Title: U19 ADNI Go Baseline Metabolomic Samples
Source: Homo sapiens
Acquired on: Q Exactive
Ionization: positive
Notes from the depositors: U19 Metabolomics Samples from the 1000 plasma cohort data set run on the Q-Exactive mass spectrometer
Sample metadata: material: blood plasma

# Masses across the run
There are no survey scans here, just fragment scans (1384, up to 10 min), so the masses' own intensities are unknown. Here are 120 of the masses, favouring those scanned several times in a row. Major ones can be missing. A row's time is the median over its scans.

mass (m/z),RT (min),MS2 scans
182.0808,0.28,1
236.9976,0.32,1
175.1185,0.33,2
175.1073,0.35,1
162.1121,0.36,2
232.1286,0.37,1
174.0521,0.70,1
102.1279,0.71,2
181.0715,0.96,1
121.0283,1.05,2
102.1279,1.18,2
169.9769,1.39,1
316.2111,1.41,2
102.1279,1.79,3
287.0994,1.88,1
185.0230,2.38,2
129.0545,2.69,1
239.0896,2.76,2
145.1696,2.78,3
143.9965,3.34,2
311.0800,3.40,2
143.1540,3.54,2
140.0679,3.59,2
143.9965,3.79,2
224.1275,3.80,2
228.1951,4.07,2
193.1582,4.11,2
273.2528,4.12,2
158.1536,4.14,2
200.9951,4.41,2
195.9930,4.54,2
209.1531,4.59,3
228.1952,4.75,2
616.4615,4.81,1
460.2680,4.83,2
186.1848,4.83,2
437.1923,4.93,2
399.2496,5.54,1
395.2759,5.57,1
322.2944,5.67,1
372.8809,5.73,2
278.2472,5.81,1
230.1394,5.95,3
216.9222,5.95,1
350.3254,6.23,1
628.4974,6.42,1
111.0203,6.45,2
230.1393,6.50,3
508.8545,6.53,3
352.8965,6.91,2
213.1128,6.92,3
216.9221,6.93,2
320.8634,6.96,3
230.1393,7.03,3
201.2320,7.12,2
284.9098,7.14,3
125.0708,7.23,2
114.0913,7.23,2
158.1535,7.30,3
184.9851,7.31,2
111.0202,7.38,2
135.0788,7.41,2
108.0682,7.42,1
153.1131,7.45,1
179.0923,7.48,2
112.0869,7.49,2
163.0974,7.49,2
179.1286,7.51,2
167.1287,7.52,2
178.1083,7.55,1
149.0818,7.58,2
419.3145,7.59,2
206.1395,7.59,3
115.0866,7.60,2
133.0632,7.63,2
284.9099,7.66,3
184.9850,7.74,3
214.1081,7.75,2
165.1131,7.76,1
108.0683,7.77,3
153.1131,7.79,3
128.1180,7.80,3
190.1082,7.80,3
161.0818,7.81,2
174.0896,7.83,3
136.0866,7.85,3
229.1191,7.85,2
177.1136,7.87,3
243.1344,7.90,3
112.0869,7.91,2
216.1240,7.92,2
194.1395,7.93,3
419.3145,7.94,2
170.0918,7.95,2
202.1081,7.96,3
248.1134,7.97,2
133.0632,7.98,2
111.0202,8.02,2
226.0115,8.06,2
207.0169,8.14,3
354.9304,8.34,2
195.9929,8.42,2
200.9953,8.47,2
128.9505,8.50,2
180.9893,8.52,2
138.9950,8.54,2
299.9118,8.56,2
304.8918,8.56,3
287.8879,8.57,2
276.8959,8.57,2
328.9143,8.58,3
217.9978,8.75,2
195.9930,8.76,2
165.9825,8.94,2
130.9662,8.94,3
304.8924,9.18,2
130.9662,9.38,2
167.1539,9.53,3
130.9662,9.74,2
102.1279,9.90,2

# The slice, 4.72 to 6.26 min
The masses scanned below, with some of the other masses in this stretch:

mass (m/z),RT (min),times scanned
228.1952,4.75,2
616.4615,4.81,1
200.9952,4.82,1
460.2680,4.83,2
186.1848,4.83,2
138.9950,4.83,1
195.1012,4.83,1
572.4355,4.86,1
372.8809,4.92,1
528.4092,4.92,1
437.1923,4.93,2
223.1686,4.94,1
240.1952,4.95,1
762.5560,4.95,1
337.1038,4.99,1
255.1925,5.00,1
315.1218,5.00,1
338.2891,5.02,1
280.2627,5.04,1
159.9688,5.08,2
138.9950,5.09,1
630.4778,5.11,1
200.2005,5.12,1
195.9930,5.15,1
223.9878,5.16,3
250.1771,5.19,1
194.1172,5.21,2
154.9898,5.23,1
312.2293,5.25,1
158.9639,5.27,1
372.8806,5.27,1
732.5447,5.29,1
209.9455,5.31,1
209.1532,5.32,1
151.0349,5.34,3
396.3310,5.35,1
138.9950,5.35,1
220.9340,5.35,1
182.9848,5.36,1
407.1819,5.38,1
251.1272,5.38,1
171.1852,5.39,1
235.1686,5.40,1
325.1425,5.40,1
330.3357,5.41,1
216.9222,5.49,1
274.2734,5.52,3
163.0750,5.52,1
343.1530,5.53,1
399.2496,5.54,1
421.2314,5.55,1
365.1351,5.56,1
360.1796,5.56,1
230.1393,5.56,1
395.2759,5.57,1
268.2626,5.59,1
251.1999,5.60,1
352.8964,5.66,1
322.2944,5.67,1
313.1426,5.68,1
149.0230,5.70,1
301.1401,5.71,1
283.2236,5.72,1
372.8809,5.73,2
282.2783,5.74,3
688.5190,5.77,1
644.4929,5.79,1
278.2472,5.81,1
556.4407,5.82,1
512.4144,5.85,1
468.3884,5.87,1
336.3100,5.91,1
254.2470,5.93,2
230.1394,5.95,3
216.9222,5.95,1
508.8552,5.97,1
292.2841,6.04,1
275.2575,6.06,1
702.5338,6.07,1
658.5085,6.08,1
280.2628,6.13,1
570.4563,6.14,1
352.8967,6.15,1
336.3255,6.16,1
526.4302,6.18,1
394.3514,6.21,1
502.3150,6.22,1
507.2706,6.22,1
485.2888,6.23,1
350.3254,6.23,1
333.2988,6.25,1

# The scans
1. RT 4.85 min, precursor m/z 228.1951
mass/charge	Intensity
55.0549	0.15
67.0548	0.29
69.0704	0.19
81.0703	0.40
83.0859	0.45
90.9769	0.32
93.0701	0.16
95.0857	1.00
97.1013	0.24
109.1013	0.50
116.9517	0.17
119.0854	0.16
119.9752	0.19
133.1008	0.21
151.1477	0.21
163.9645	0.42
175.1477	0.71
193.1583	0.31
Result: Composition C13H26NO2+; not identified further.
Fragment ions: m/z 193.1583 C13H21O+ (loss of H2O + NH3) | m/z 175.1477 C13H19+ (loss of 2 H2O + NH3) | m/z 151.1477 C11H19+ (loss of C2H7NO2) | m/z 133.1008 C10H13+ | m/z 119.0854 C9H11+ | m/z 109.1013 C8H13+ | m/z 97.1013 C7H13+ | m/z 95.0857 C7H11+ | m/z 93.0701 C7H9+ | m/z 83.0859 C6H11+ | m/z 81.0703 C6H9+ | m/z 69.0704 C5H9+ | m/z 67.0548 C5H7+ | m/z 55.0549 C4H7+

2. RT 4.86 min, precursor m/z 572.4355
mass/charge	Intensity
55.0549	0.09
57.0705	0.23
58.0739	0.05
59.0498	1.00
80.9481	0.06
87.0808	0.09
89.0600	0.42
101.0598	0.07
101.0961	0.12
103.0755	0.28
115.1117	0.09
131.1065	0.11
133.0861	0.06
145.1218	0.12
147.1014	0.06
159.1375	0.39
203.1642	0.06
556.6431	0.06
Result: Likely formula C28H58O10 ([M+NH4]+, ion C28H62NO10+).
Fragment ions: m/z 203.1642 C11H23O3+ | m/z 159.1375 C9H19O2+ | m/z 147.1014 C7H15O3+ | m/z 145.1218 C8H17O2+ | m/z 133.0861 C6H13O3+ | m/z 131.1065 C7H15O2+ | m/z 115.1117 C7H15O+ | m/z 103.0755 C5H11O2+ | m/z 101.0961 C6H13O+ | m/z 101.0598 C5H9O2+ | m/z 89.0600 C4H9O2+ | m/z 87.0808 C5H11O+ | m/z 59.0498 C3H7O+ | m/z 57.0705 C4H9+ | m/z 55.0549 C4H7+

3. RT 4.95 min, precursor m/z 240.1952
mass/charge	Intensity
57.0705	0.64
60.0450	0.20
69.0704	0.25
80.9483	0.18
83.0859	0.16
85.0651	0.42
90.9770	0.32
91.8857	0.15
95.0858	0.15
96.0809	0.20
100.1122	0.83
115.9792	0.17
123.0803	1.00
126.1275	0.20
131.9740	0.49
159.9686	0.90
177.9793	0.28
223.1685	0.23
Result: Composition C14H26NO2+; not identified further.
Fragment ions: m/z 223.1685 C14H23O2+ (loss of NH3) | m/z 123.0803 C8H11O+ | m/z 95.0858 C7H11+ | m/z 85.0651 C5H9O+ | m/z 83.0859 C6H11+ | m/z 69.0704 C5H9+ | m/z 57.0705 C4H9+

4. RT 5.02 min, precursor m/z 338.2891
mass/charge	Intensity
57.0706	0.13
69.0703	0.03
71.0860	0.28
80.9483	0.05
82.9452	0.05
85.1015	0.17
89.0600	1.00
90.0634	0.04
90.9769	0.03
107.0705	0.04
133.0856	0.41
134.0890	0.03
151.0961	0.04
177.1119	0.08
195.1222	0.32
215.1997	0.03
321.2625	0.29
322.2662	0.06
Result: Likely formula C17H36O5 ([M+NH4]+, ion C17H40NO5+).
Chance of each structure for C17H36O5 [M+NH4]+: 2-[2-[2-(2-nonoxyethoxy)ethoxy]ethoxy]ethanol, CCCCCCCCCOCCOCCOCCOCCO (29%) | 2-[2-[2-[2-(7-methyloctoxy)ethoxy]ethoxy]ethoxy]ethanol, CC(C)CCCCCCOCCOCCOCCOCCO (18%) | 2-[2-[2-[2-(6-methyloctoxy)ethoxy]ethoxy]ethoxy]ethanol, CCC(C)CCCCCOCCOCCOCCOCCO (9%) | something else (44%)
Fragment ions: m/z 321.2625 C17H37O5+ (loss of NH3) | m/z 195.1222 C8H19O5+ | m/z 107.0705 C4H11O3+ | m/z 85.1015 C6H13+ | m/z 71.0860 C5H11+ | m/z 57.0706 C4H9+

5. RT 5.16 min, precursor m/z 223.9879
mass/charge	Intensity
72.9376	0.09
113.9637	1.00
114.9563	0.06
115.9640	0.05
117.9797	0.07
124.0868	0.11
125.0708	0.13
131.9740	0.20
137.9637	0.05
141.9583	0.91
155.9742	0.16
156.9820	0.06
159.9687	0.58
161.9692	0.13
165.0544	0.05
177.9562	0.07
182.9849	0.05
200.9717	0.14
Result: Likely inorganic or metal-containing ion.

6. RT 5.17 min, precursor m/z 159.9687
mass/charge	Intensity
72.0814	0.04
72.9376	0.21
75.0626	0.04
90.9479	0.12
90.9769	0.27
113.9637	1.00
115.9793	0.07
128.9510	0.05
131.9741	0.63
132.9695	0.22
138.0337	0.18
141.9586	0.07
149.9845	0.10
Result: Likely inorganic or metal-containing ion.

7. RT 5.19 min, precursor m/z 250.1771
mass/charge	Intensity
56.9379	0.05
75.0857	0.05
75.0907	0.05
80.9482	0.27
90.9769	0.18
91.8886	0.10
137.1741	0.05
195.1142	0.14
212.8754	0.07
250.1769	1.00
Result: Composition C13H25NNaO2+; not identified further. This ion alone may not settle the call.

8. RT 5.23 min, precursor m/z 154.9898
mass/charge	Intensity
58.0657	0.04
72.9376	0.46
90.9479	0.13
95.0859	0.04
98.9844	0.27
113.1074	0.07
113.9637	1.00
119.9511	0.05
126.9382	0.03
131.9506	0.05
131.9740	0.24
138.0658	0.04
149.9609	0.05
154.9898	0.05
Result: Likely inorganic or metal-containing ion.

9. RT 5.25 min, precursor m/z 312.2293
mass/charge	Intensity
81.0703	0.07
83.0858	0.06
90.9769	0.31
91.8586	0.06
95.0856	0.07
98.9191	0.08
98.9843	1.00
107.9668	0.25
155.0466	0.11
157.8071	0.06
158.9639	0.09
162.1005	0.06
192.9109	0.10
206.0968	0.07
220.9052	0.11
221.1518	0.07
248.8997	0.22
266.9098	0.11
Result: Composition C16H35KNO2+; not identified further. This ion alone may not settle the call.
Fragment ions: m/z 155.0466 C6H12KO2+ | m/z 98.9843 C2H4KO2+ | m/z 95.0856 C7H11+ | m/z 83.0858 C6H11+ | m/z 81.0703 C6H9+

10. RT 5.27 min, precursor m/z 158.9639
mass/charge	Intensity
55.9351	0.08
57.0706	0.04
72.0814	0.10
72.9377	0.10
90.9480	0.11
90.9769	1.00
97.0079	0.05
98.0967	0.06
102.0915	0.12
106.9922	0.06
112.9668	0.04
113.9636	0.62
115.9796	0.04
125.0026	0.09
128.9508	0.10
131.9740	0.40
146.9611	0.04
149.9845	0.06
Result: Likely salt cluster ion.

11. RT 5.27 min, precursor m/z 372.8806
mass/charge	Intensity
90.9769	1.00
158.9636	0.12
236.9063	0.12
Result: Likely inorganic or metal-containing ion.

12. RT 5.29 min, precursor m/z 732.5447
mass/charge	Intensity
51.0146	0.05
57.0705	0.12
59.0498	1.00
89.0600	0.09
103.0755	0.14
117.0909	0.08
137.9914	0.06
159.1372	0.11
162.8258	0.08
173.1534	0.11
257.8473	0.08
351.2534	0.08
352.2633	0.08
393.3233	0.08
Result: Likely formula C36H74O13 ([M+NH4]+, ion C36H78NO13+).
Fragment ions: m/z 352.2633 C24H34NO+ | m/z 351.2534 C21H35O4+ | m/z 173.1534 C10H21O2+ | m/z 159.1372 C9H19O2+ | m/z 117.0909 C6H13O2+ | m/z 103.0755 C5H11O2+ | m/z 89.0600 C4H9O2+ | m/z 59.0498 C3H7O+ | m/z 57.0705 C4H9+

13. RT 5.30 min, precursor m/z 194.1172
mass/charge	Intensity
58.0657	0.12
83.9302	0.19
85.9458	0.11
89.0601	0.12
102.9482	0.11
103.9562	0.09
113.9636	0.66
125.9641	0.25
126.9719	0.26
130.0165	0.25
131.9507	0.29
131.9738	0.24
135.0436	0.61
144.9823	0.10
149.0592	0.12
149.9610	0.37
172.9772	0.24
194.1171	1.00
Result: Ion formula probably C11H16NO2+. This scan alone may not settle the call. Much of the strong signal is not assigned to this ion.

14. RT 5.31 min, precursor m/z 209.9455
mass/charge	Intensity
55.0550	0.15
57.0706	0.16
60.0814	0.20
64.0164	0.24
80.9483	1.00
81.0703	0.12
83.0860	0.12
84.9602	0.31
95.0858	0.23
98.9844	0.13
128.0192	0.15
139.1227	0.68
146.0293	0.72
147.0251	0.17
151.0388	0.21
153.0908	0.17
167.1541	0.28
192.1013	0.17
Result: No annotation.

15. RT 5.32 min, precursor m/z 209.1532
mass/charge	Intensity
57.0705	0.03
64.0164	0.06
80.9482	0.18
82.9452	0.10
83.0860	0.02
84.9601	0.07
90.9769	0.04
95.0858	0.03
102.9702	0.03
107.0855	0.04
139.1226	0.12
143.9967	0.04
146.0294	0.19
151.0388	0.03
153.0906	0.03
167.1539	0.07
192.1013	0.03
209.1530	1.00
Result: Ion formula probably C13H21O2+. This scan alone may not settle the call.

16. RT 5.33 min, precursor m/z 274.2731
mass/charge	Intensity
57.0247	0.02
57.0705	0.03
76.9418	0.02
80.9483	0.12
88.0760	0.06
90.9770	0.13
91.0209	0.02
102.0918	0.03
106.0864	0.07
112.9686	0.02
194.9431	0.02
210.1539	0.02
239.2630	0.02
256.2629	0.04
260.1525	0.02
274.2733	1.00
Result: Composition C16H36NO2+; not identified further.

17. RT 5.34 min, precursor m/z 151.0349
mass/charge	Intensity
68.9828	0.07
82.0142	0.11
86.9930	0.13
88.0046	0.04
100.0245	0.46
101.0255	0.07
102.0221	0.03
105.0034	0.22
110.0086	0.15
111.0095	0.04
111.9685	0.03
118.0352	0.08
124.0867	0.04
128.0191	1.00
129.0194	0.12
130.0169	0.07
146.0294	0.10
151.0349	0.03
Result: Probably not a sample metabolite as such: magnesium adduct ion, MgC5H7N2O2+.

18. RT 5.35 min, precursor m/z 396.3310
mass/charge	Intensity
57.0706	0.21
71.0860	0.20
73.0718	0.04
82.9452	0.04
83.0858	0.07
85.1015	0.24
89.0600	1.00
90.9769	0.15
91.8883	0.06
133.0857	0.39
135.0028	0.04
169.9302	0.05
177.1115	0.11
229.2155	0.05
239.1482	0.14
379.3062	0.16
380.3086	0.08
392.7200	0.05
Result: [M+NH4]+ of C20H42O6; a weak lead is 2-[2-[2-[2-(2-decoxyethoxy)ethoxy]ethoxy]ethoxy]ethanol, CCCCCCCCCCOCCOCCOCCOCCOCCO or something close to it.
Fragment ions: m/z 239.1482 C10H23O6+ | m/z 177.1115 C8H17O4+ | m/z 133.0857 C6H13O3+ | m/z 89.0600 C4H9O2+ | m/z 85.1015 C6H13+ | m/z 83.0858 C6H11+ | m/z 71.0860 C5H11+ | m/z 57.0706 C4H9+

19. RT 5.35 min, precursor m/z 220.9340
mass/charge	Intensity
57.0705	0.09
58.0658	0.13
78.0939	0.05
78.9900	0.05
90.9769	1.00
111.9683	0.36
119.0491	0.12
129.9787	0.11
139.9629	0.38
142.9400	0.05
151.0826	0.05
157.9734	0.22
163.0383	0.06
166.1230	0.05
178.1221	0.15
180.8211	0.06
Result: Likely inorganic or metal-containing ion.

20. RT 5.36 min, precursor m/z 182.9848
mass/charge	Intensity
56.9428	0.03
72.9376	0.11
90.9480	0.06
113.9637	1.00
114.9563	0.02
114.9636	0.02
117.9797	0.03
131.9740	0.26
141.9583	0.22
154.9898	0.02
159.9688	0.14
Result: Likely inorganic or metal-containing ion.

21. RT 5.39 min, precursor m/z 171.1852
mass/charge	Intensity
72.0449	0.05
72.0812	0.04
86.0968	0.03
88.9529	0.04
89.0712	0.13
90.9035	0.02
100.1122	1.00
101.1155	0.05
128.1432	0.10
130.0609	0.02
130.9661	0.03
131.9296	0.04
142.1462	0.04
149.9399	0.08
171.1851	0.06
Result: Likely formula C10H22N2 ([M+H]+, ion C10H23N2+).
Fragment ions: m/z 171.1851 C10H23N2+ precursor | m/z 128.1432 C8H18N+ (loss of C2H5N) | m/z 100.1122 C6H14N+ (loss of C4H9N)

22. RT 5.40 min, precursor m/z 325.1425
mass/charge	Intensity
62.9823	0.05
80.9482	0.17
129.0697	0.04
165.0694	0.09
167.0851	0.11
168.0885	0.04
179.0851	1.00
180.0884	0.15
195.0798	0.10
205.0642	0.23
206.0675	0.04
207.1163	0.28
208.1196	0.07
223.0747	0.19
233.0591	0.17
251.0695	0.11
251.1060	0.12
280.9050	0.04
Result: Likely formula C20H20O4 ([M+H]+, ion C20H21O4+).
Fragment ions: m/z 251.1060 C17H15O2+ (loss of C3H6O2) | m/z 251.0695 C16H11O3+ (loss of C4H10O) | m/z 223.0747 C15H11O2+ | m/z 207.1163 C16H15+ | m/z 205.0642 C15H9O+ | m/z 195.0798 C14H11O+ | m/z 179.0851 C14H11+ | m/z 167.0851 C13H11+ | m/z 165.0694 C13H9+ | m/z 129.0697 C10H9+

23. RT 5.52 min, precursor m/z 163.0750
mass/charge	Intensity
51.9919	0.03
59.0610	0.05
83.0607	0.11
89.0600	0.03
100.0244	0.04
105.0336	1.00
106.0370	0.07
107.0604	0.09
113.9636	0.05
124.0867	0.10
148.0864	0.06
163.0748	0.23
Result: Composition C10H11O2+; not identified further. May be an in-source fragment.
Fragment ions: m/z 163.0748 C10H11O2+ precursor | m/z 105.0336 C7H5O+ (loss of C3H6O)

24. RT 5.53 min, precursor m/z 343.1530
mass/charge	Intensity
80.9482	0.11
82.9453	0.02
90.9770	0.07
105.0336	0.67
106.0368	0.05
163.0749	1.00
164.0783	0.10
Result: Tentatively Di(propylene glycol) dibenzoate, CC(COCC(C)OC(=O)c1ccccc1)OC(=O)c1ccccc1 (C20H22O5, [M+H]+).
Chance of each structure for C20H22O5 [M+H]+: Di(propylene glycol) dibenzoate, CC(COCC(C)OC(=O)c1ccccc1)OC(=O)c1ccccc1 (61%) | 2-(2-benzoyloxypropoxy)propyl benzoate, CC(COC(=O)c1ccccc1)OCC(C)OC(=O)c1ccccc1 (11%) | 3-(3-benzoyloxypropoxy)propyl benzoate, O=C(OCCCOCCCOC(=O)c1ccccc1)c1ccccc1 (10%) | 2-(1-benzoyloxypropan-2-yloxy)propyl benzoate, CC(COC(=O)c1ccccc1)OC(C)COC(=O)c1ccccc1 (9%) | something else (9%)
Fragment ions: m/z 163.0749 C10H11O2+ | m/z 105.0336 C7H5O+

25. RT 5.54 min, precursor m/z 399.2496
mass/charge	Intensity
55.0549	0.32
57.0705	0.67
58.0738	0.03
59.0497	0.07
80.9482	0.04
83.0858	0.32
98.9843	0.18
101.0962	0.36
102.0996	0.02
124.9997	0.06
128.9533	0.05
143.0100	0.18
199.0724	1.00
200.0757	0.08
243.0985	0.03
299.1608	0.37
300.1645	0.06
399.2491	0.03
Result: [M+H]+ of C18H39O7P: Tri(butoxyethyl)phosphate, CCCCOCCOP(=O)(OCCOCCCC)OCCOCCCC. Likely class: Organic phosphoric acids and derivatives.
Chance of each structure for C18H39O7P [M+H]+: Tri(butoxyethyl)phosphate, CCCCOCCOP(=O)(OCCOCCCC)OCCOCCCC (97%) | something else (3%)
Fragment ions: m/z 399.2491 C18H40O7P+ precursor | m/z 299.1608 C12H28O6P+ (piece *OP(=O)(OCCOCCCC)OCCOCCCC) | m/z 199.0724 C6H16O5P+ | m/z 143.0100 C2H8O5P+ | m/z 124.9997 C2H6O4P+ | m/z 101.0962 C6H13O+ (piece *CCOCCCC) | m/z 98.9843 H4O4P+ | m/z 83.0858 C6H11+ | m/z 59.0497 C3H7O+ | m/z 57.0705 C4H9+ (piece *CCCC) | m/z 55.0549 C4H7+

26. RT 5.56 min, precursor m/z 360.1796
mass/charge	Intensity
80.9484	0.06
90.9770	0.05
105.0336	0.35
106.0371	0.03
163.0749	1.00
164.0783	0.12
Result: Elutes with scan 24, and together they fit one molecule, C20H22O5, as [M+H]+ there and [M+NH4]+ here. So this ion is probably C20H26NO5+.
Fragment ions: m/z 163.0749 C10H11O2+ | m/z 105.0336 C7H5O+

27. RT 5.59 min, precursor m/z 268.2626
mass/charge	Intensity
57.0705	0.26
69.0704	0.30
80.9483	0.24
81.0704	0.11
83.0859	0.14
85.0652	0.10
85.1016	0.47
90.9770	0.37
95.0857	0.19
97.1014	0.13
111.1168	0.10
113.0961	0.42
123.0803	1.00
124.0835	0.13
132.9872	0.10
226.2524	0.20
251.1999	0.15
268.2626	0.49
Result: Composition C17H34NO+; not identified further.
Chance of each structure for C17H33NO [M+H]+: N-[(E)-pentadec-2-enyl]acetamide, CCCCCCCCCCCCC=CCNC(C)=O (15%) | amylamine-C12:1, C=CCCCCCCCCCC(=O)NCCCCC (3%) | something else (82%)
Fragment ions: m/z 268.2626 C17H34NO+ precursor | m/z 226.2524 C15H32N+ (loss of C2H2O) | m/z 123.0803 C8H11O+ | m/z 113.0961 C7H13O+ | m/z 111.1168 C8H15+ | m/z 97.1014 C7H13+ | m/z 95.0857 C7H11+ | m/z 85.1016 C6H13+ | m/z 85.0652 C5H9O+ | m/z 83.0859 C6H11+ | m/z 81.0704 C6H9+ | m/z 69.0704 C5H9+ | m/z 57.0705 C4H9+

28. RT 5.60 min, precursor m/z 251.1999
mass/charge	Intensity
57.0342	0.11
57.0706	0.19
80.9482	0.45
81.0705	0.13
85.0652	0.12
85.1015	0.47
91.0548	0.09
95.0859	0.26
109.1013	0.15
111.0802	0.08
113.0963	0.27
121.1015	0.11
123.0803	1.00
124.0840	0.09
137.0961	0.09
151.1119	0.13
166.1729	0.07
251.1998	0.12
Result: Composition C16H27O2+; not identified further.
Fragment ions: m/z 251.1998 C16H27O2+ precursor | m/z 151.1119 C10H15O+ | m/z 137.0961 C9H13O+ | m/z 123.0803 C8H11O+ | m/z 121.1015 C9H13+ | m/z 113.0963 C7H13O+ | m/z 111.0802 C7H11O+ | m/z 109.1013 C8H13+ | m/z 95.0859 C7H11+ | m/z 91.0548 C7H7+ | m/z 85.1015 C6H13+ | m/z 85.0652 C5H9O+ | m/z 81.0705 C6H9+ | m/z 57.0706 C4H9+ | m/z 57.0342 C3H5O+

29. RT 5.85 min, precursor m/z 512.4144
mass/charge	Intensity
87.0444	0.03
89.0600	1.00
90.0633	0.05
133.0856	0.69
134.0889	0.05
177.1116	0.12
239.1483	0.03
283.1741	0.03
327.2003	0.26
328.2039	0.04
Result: Likely formula C26H54O8 ([M+NH4]+, ion C26H58NO8+).
Fragment ions: m/z 327.2003 C14H31O8+ | m/z 177.1116 C8H17O4+ | m/z 133.0856 C6H13O3+ | m/z 89.0600 C4H9O2+

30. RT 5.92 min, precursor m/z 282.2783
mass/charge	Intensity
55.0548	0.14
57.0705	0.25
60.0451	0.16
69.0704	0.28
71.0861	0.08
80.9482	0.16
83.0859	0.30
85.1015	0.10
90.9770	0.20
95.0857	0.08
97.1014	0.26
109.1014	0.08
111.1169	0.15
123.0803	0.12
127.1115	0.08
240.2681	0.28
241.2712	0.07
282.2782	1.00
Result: Composition C18H36NO+; not identified further.
Fragment ions: m/z 282.2782 C18H36NO+ precursor | m/z 240.2681 C16H34N+ (loss of C2H2O) | m/z 127.1115 C8H15O+ | m/z 123.0803 C8H11O+ | m/z 111.1169 C8H15+ | m/z 109.1014 C8H13+ | m/z 97.1014 C7H13+ | m/z 95.0857 C7H11+ | m/z 85.1015 C6H13+ | m/z 83.0859 C6H11+ | m/z 71.0861 C5H11+ | m/z 69.0704 C5H9+ | m/z 60.0451 C2H6NO+ | m/z 57.0705 C4H9+ | m/z 55.0548 C4H7+

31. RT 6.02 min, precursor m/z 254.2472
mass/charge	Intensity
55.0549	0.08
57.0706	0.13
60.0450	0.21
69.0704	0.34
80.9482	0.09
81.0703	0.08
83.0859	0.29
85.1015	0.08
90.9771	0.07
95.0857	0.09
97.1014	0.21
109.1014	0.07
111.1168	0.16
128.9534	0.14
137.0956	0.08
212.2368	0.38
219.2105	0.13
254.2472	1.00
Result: Composition C16H32NO+; not identified further.
Chance of each structure: N-[(Z)-tetradec-9-enyl]acetamide, CCCCC=CCCCCCCCCNC(C)=O as [M+H]+ (12%) | N-(3-hydroxytetradecan-2-yl)acetamide, CCCCCCCCCCCC(O)C(C)NC(C)=O as [M+H-H2O]+ (7%) | something else (81%)
Fragment ions: m/z 254.2472 C16H32NO+ precursor | m/z 219.2105 C16H27+ (loss of H2O + NH3) | m/z 212.2368 C14H30N+ (loss of C2H2O) | m/z 137.0956 C9H13O+ | m/z 111.1168 C8H15+ | m/z 109.1014 C8H13+ | m/z 97.1014 C7H13+ | m/z 95.0857 C7H11+ | m/z 85.1015 C6H13+ | m/z 83.0859 C6H11+ | m/z 81.0703 C6H9+ | m/z 69.0704 C5H9+ | m/z 60.0450 C2H6NO+ | m/z 57.0706 C4H9+ | m/z 55.0549 C4H7+

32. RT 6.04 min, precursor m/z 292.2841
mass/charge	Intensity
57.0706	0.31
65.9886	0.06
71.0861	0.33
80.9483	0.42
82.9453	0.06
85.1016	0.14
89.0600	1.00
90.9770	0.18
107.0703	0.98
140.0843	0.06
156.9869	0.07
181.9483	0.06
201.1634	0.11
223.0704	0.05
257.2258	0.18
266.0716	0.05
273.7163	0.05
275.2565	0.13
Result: [M+NH4]+ of C16H34O3; a weak lead is 2-(2-dodecoxyethoxy)ethanol, CCCCCCCCCCCCOCCOCCO or something close to it. Likely class: Organooxygen compounds.
Fragment ions: m/z 107.0703 C4H11O3+ | m/z 85.1016 C6H13+ | m/z 71.0861 C5H11+ | m/z 57.0706 C4H9+

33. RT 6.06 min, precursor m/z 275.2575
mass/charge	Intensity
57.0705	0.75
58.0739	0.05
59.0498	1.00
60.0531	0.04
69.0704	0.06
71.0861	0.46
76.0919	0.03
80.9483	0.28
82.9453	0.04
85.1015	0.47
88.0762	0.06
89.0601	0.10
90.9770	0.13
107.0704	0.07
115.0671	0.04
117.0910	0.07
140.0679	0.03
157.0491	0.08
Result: Comes out with scan 32, and together they fit one molecule, C16H34O3, as [M+NH4]+ there and [M+H]+ here. So this ion is probably C16H35O3+.
Chance of each structure for C16H34O3 [M+H]+: 1-(1-decoxypropan-2-yloxy)propan-2-ol, CCCCCCCCCCOCC(C)OCC(C)O (36%) | 2-(2-dodecoxyethoxy)ethanol, CCCCCCCCCCCCOCCOCCO (8%) | 2-(2-decoxypropoxy)propan-1-ol, CCCCCCCCCCOC(C)COC(C)CO (4%) | something else (52%)
Fragment ions: m/z 117.0910 C6H13O2+ | m/z 107.0704 C4H11O3+ | m/z 85.1015 C6H13+ | m/z 71.0861 C5H11+ | m/z 69.0704 C5H9+ | m/z 59.0498 C3H7O+ | m/z 57.0705 C4H9+

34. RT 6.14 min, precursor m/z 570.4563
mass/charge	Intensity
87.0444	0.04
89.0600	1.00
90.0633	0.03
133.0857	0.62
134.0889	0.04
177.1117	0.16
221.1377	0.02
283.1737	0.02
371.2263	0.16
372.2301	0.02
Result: Likely formula C29H60O9 ([M+NH4]+, ion C29H64NO9+). Likely class: Organooxygen compounds.
Chance of each structure for C29H60O9 [M+NH4]+: CCCCCCCCCCCC(C)OCCOCCOCCOCCOCCOCCOCCOCCO (26%) | CCCCCCCCCCCCCOCCOCCOCCOCCOCCOCCOCCOCCO (14%) | CCCCCCCCCCC(CC)OCCOCCOCCOCCOCCOCCOCCOCCO (in silico) (4%) | CCCCCCC(CCCCCC)OCCOCCOCCOCCOCCOCCOCCOCCO (in silico) (3%) | something else (53%)
Fragment ions: m/z 371.2263 C16H35O9+ | m/z 177.1117 C8H17O4+ | m/z 133.0857 C6H13O3+ | m/z 89.0600 C4H9O2+ | m/z 87.0444 C4H7O2+

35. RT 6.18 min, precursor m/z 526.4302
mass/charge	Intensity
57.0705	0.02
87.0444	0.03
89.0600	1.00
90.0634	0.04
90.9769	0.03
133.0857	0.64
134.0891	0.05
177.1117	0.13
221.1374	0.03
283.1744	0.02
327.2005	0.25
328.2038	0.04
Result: Likely formula C27H56O8 ([M+NH4]+, ion C27H60NO8+).
Chance of each structure for C27H56O8 [M+NH4]+: CCCCCCCCCCCCCOCCOCCOCCOCCOCCOCCOCCO (19%) | CCCCCCCCCCCC(C)OCCOCCOCCOCCOCCOCCOCCO (in silico) (10%) | something else (71%)
Fragment ions: m/z 327.2005 C14H31O8+

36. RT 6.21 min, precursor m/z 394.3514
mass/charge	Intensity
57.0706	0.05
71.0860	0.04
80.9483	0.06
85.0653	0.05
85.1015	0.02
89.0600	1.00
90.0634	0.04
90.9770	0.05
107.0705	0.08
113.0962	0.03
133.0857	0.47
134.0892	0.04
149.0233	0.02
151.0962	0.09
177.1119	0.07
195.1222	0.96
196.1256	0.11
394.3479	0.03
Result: Likely formula C21H44O5 ([M+NH4]+, ion C21H48NO5+). Likely class: Organooxygen compounds.
Chance of each structure for C21H44O5 [M+NH4]+: 2-[2-[2-(2-tridecoxyethoxy)ethoxy]ethoxy]ethanol, CCCCCCCCCCCCCOCCOCCOCCOCCO (13%) | 2-[2-[2-(2-tridecan-7-yloxyethoxy)ethoxy]ethoxy]ethanol, CCCCCCC(CCCCCC)OCCOCCOCCOCCO (6%) | CCCCCCCCCCCC(C)OCCOCCOCCOCCO (in silico) (4%) | something else (77%)
Fragment ions: m/z 394.3479 C21H48NO5+ precursor | m/z 195.1222 C8H19O5+ | m/z 151.0962 C6H15O4+ | m/z 107.0705 C4H11O3+ | m/z 85.0653 C5H9O+ | m/z 57.0706 C4H9+

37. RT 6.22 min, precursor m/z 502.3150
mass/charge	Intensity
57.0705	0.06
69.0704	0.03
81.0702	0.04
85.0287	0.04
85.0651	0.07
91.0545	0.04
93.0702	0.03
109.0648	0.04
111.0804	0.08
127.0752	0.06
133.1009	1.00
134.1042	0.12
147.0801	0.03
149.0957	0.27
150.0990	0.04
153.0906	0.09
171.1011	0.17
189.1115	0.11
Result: Level 3: C29H40O6 | [M+NH4]+ | CCCc1ccc(C2OC(C(O)CO)C3OC(c4ccc(CCC)cc4)OC(CCC)C3O2)cc1 or isomer.
Fragment ions: m/z 189.1115 C9H17O4+ | m/z 171.1011 C9H15O3+ | m/z 153.0906 C9H13O2+ | m/z 149.0957 C10H13O+ | m/z 147.0801 C10H11O+ | m/z 133.1009 C10H13+ | m/z 109.0648 C7H9O+ | m/z 91.0545 C7H7+ | m/z 85.0651 C5H9O+

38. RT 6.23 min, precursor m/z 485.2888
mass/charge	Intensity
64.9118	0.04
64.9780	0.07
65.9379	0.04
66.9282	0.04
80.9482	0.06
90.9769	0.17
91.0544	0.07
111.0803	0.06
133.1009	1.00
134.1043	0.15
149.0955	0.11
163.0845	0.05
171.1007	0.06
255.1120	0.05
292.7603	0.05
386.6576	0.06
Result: Appears at about the same time as scan 37, and the two masses fit one molecule, C29H40O6, as [M+NH4]+ there and [M+H]+ here. [M+H]+ of C29H40O6; a weak lead is CCCc1ccc(C2OC(C(O)CO)C3OC(c4ccc(CCC)cc4)OC(CCC)C3O2)cc1 or something close to it. This ion alone may not settle the call.
Fragment ions: m/z 171.1007 C9H15O3+ | m/z 149.0955 C10H13O+ | m/z 133.1009 C10H13+ | m/z 111.0803 C7H11O+ | m/z 91.0544 C7H7+

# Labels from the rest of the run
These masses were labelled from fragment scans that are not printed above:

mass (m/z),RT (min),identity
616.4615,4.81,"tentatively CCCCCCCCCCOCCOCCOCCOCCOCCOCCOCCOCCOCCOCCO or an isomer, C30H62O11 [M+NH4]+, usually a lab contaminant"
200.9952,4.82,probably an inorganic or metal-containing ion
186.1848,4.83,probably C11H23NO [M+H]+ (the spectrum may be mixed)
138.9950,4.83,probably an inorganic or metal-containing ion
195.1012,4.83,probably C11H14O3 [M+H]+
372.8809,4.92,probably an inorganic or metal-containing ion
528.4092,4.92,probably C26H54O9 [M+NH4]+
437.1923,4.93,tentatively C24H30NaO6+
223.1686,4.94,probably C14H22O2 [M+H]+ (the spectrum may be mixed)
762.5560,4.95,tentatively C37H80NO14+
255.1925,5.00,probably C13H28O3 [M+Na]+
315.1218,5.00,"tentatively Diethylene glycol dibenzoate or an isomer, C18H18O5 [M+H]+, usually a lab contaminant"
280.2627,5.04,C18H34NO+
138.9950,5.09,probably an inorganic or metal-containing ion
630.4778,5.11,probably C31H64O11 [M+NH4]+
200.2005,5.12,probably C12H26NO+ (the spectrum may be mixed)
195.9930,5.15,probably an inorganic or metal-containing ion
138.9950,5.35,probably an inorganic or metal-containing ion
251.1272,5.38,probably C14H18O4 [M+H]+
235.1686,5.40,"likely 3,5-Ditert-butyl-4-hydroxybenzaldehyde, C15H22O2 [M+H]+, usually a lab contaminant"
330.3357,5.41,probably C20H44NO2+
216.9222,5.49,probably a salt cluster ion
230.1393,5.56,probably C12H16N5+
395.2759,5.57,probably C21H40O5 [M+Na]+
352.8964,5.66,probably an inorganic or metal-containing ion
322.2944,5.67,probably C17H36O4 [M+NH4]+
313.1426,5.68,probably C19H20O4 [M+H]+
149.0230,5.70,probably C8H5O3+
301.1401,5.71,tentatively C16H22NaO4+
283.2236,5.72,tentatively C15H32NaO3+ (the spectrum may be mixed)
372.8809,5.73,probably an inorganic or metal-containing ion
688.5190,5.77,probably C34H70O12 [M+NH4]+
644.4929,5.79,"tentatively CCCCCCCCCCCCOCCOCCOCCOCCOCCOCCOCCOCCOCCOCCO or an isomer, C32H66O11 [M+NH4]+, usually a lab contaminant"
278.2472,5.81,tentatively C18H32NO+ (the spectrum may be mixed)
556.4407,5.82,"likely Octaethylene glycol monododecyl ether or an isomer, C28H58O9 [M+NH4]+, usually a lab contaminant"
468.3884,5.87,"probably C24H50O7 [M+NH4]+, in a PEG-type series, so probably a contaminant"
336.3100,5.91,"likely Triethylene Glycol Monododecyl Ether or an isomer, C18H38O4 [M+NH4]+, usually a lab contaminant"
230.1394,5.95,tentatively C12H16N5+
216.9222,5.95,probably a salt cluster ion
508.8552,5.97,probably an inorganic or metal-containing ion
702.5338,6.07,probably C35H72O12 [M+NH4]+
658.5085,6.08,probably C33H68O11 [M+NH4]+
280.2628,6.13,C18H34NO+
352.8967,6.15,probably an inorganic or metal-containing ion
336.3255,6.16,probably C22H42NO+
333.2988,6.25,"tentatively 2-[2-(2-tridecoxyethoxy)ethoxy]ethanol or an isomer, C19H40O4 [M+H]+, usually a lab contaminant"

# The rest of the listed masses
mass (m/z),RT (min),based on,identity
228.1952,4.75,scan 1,C13H26NO2+
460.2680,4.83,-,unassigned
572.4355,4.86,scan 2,probably C28H58O10 [M+NH4]+
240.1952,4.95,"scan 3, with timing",probably [M+NH4]+ of the molecule that gives 223.1686 (C14H22O2)
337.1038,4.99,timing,"probably [M+Na]+ of the molecule that gives 315.1218 (tentatively Diethylene glycol dibenzoate or an isomer), usually a lab contaminant"
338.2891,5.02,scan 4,probably C17H36O5 [M+NH4]+
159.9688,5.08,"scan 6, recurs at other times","probably an inorganic or metal-containing ion (perhaps background, or a peak's tail)"
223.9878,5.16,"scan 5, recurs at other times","probably an inorganic or metal-containing ion (perhaps background, or a peak's tail)"
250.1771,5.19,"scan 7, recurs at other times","probably C13H25NNaO2+ (perhaps background, or a peak's tail)"
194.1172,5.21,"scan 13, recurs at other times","tentatively C11H16NO2+ (the spectrum may be mixed) (perhaps background, or a peak's tail)"
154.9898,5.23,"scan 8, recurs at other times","probably an inorganic or metal-containing ion (perhaps background, or a peak's tail)"
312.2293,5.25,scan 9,probably C16H35KNO2+
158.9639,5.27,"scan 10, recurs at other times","probably a salt cluster ion (perhaps background, or a peak's tail)"
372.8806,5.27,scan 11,probably an inorganic or metal-containing ion
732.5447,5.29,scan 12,probably C36H74O13 [M+NH4]+
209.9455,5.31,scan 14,unassigned
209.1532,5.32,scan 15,tentatively C13H21O2+
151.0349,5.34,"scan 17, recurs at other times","probably a magnesium adduct ion (perhaps background, or a peak's tail)"
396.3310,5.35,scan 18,"tentatively 2-[2-[2-[2-(2-decoxyethoxy)ethoxy]ethoxy]ethoxy]ethanol or an isomer, C20H42O6 [M+NH4]+, usually a lab contaminant"
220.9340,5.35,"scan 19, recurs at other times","probably an inorganic or metal-containing ion (perhaps background, or a peak's tail)"
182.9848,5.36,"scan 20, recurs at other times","probably an inorganic or metal-containing ion (perhaps background, or a peak's tail)"
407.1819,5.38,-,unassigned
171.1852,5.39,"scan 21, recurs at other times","probably C10H22N2 [M+H]+ (perhaps background, or a peak's tail)"
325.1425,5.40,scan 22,probably C20H20O4 [M+H]+
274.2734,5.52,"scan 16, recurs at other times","probably C16H36NO2+ (perhaps background, or a peak's tail)"
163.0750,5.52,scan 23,C10H11O2+
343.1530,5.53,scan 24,"tentatively Di(propylene glycol) dibenzoate, C20H22O5 [M+H]+, usually a lab contaminant"
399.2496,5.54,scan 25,"Tri(butoxyethyl)phosphate, C18H39O7P [M+H]+, usually a lab contaminant"
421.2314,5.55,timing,"probably [M+Na]+ of the molecule that gives 399.2496 (Tri(butoxyethyl)phosphate), usually a lab contaminant"
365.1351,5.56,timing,"probably [M+Na]+ of the molecule that gives 343.1530 (tentatively Di(propylene glycol) dibenzoate), usually a lab contaminant"
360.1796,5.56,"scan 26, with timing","probably [M+NH4]+ of the molecule that gives 343.1530 (tentatively Di(propylene glycol) dibenzoate), usually a lab contaminant"
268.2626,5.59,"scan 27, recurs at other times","C17H34NO+ (perhaps background, or a peak's tail)"
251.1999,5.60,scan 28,C16H27O2+
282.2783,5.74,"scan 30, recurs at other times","C18H36NO+ (perhaps background, or a peak's tail)"
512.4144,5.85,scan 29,"probably C26H54O8 [M+NH4]+, in a PEG-type series, so probably a contaminant"
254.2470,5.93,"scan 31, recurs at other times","C16H32NO+ (perhaps background, or a peak's tail)"
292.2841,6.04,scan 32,"tentatively 2-(2-dodecoxyethoxy)ethanol or an isomer, C16H34O3 [M+NH4]+, usually a lab contaminant"
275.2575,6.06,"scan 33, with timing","probably [M+H]+ of the molecule that gives 292.2841 (tentatively 2-(2-dodecoxyethoxy)ethanol or an isomer), usually a lab contaminant"
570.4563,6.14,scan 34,"probably C29H60O9 [M+NH4]+, in a PEG-type series, so probably a contaminant"
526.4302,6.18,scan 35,"probably C27H56O8 [M+NH4]+, in a PEG-type series, so probably a contaminant"
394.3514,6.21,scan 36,"probably C21H44O5 [M+NH4]+, in a PEG-type series, so probably a contaminant"
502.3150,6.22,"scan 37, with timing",probably [M+NH4]+ of the molecule that gives 485.2888 (C29H40O6)
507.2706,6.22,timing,probably [M+Na]+ of the molecule that gives 485.2888 (C29H40O6)
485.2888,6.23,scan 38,"tentatively CCCc1ccc(C2OC(C(O)CO)C3OC(c4ccc(CCC)cc4)OC(CCC)C3O2)cc1 or an isomer, C29H40O6 [M+H]+"
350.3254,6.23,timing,"probably [M+NH4]+ of the molecule that gives 333.2988 (tentatively 2-[2-(2-tridecoxyethoxy)ethoxy]ethanol or an isomer), usually a lab contaminant"

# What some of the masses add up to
- At 4.94 min, 2 masses probably come from one molecule, C14H22O2: 223.1686 [M+H]+ and 240.1952 [M+NH4]+.
- At 5.00 min, 2 masses probably come from one molecule, tentatively Diethylene glycol dibenzoate or an isomer (C18H18O5), usually a lab contaminant: 315.1218 [M+H]+ and 337.1038 [M+Na]+.
- At 5.53 min, 3 masses probably come from one molecule, tentatively Di(propylene glycol) dibenzoate (C20H22O5), usually a lab contaminant: 343.1530 [M+H]+, 365.1351 [M+Na]+ and 360.1796 [M+NH4]+.
- At 5.54 min, 2 masses probably come from one molecule, Tri(butoxyethyl)phosphate (C18H39O7P), usually a lab contaminant: 399.2496 [M+H]+ and 421.2314 [M+Na]+.
- At 6.04 min, 2 masses probably come from one molecule, tentatively 2-(2-dodecoxyethoxy)ethanol or an isomer (C16H34O3), usually a lab contaminant: 292.2841 [M+NH4]+ and 275.2575 [M+H]+.
- At 6.23 min, 3 masses probably come from one molecule, tentatively CCCc1ccc(C2OC(C(O)CO)C3OC(c4ccc(CCC)cc4)OC(CCC)C3O2)cc1 or an isomer (C29H40O6): 485.2888 [M+H]+, 507.2706 [M+Na]+ and 502.3150 [M+NH4]+.
- At 6.25 min, 2 masses probably come from one molecule, tentatively 2-[2-(2-tridecoxyethoxy)ethoxy]ethanol or an isomer (C19H40O4), usually a lab contaminant: 333.2988 [M+H]+ and 350.3254 [M+NH4]+.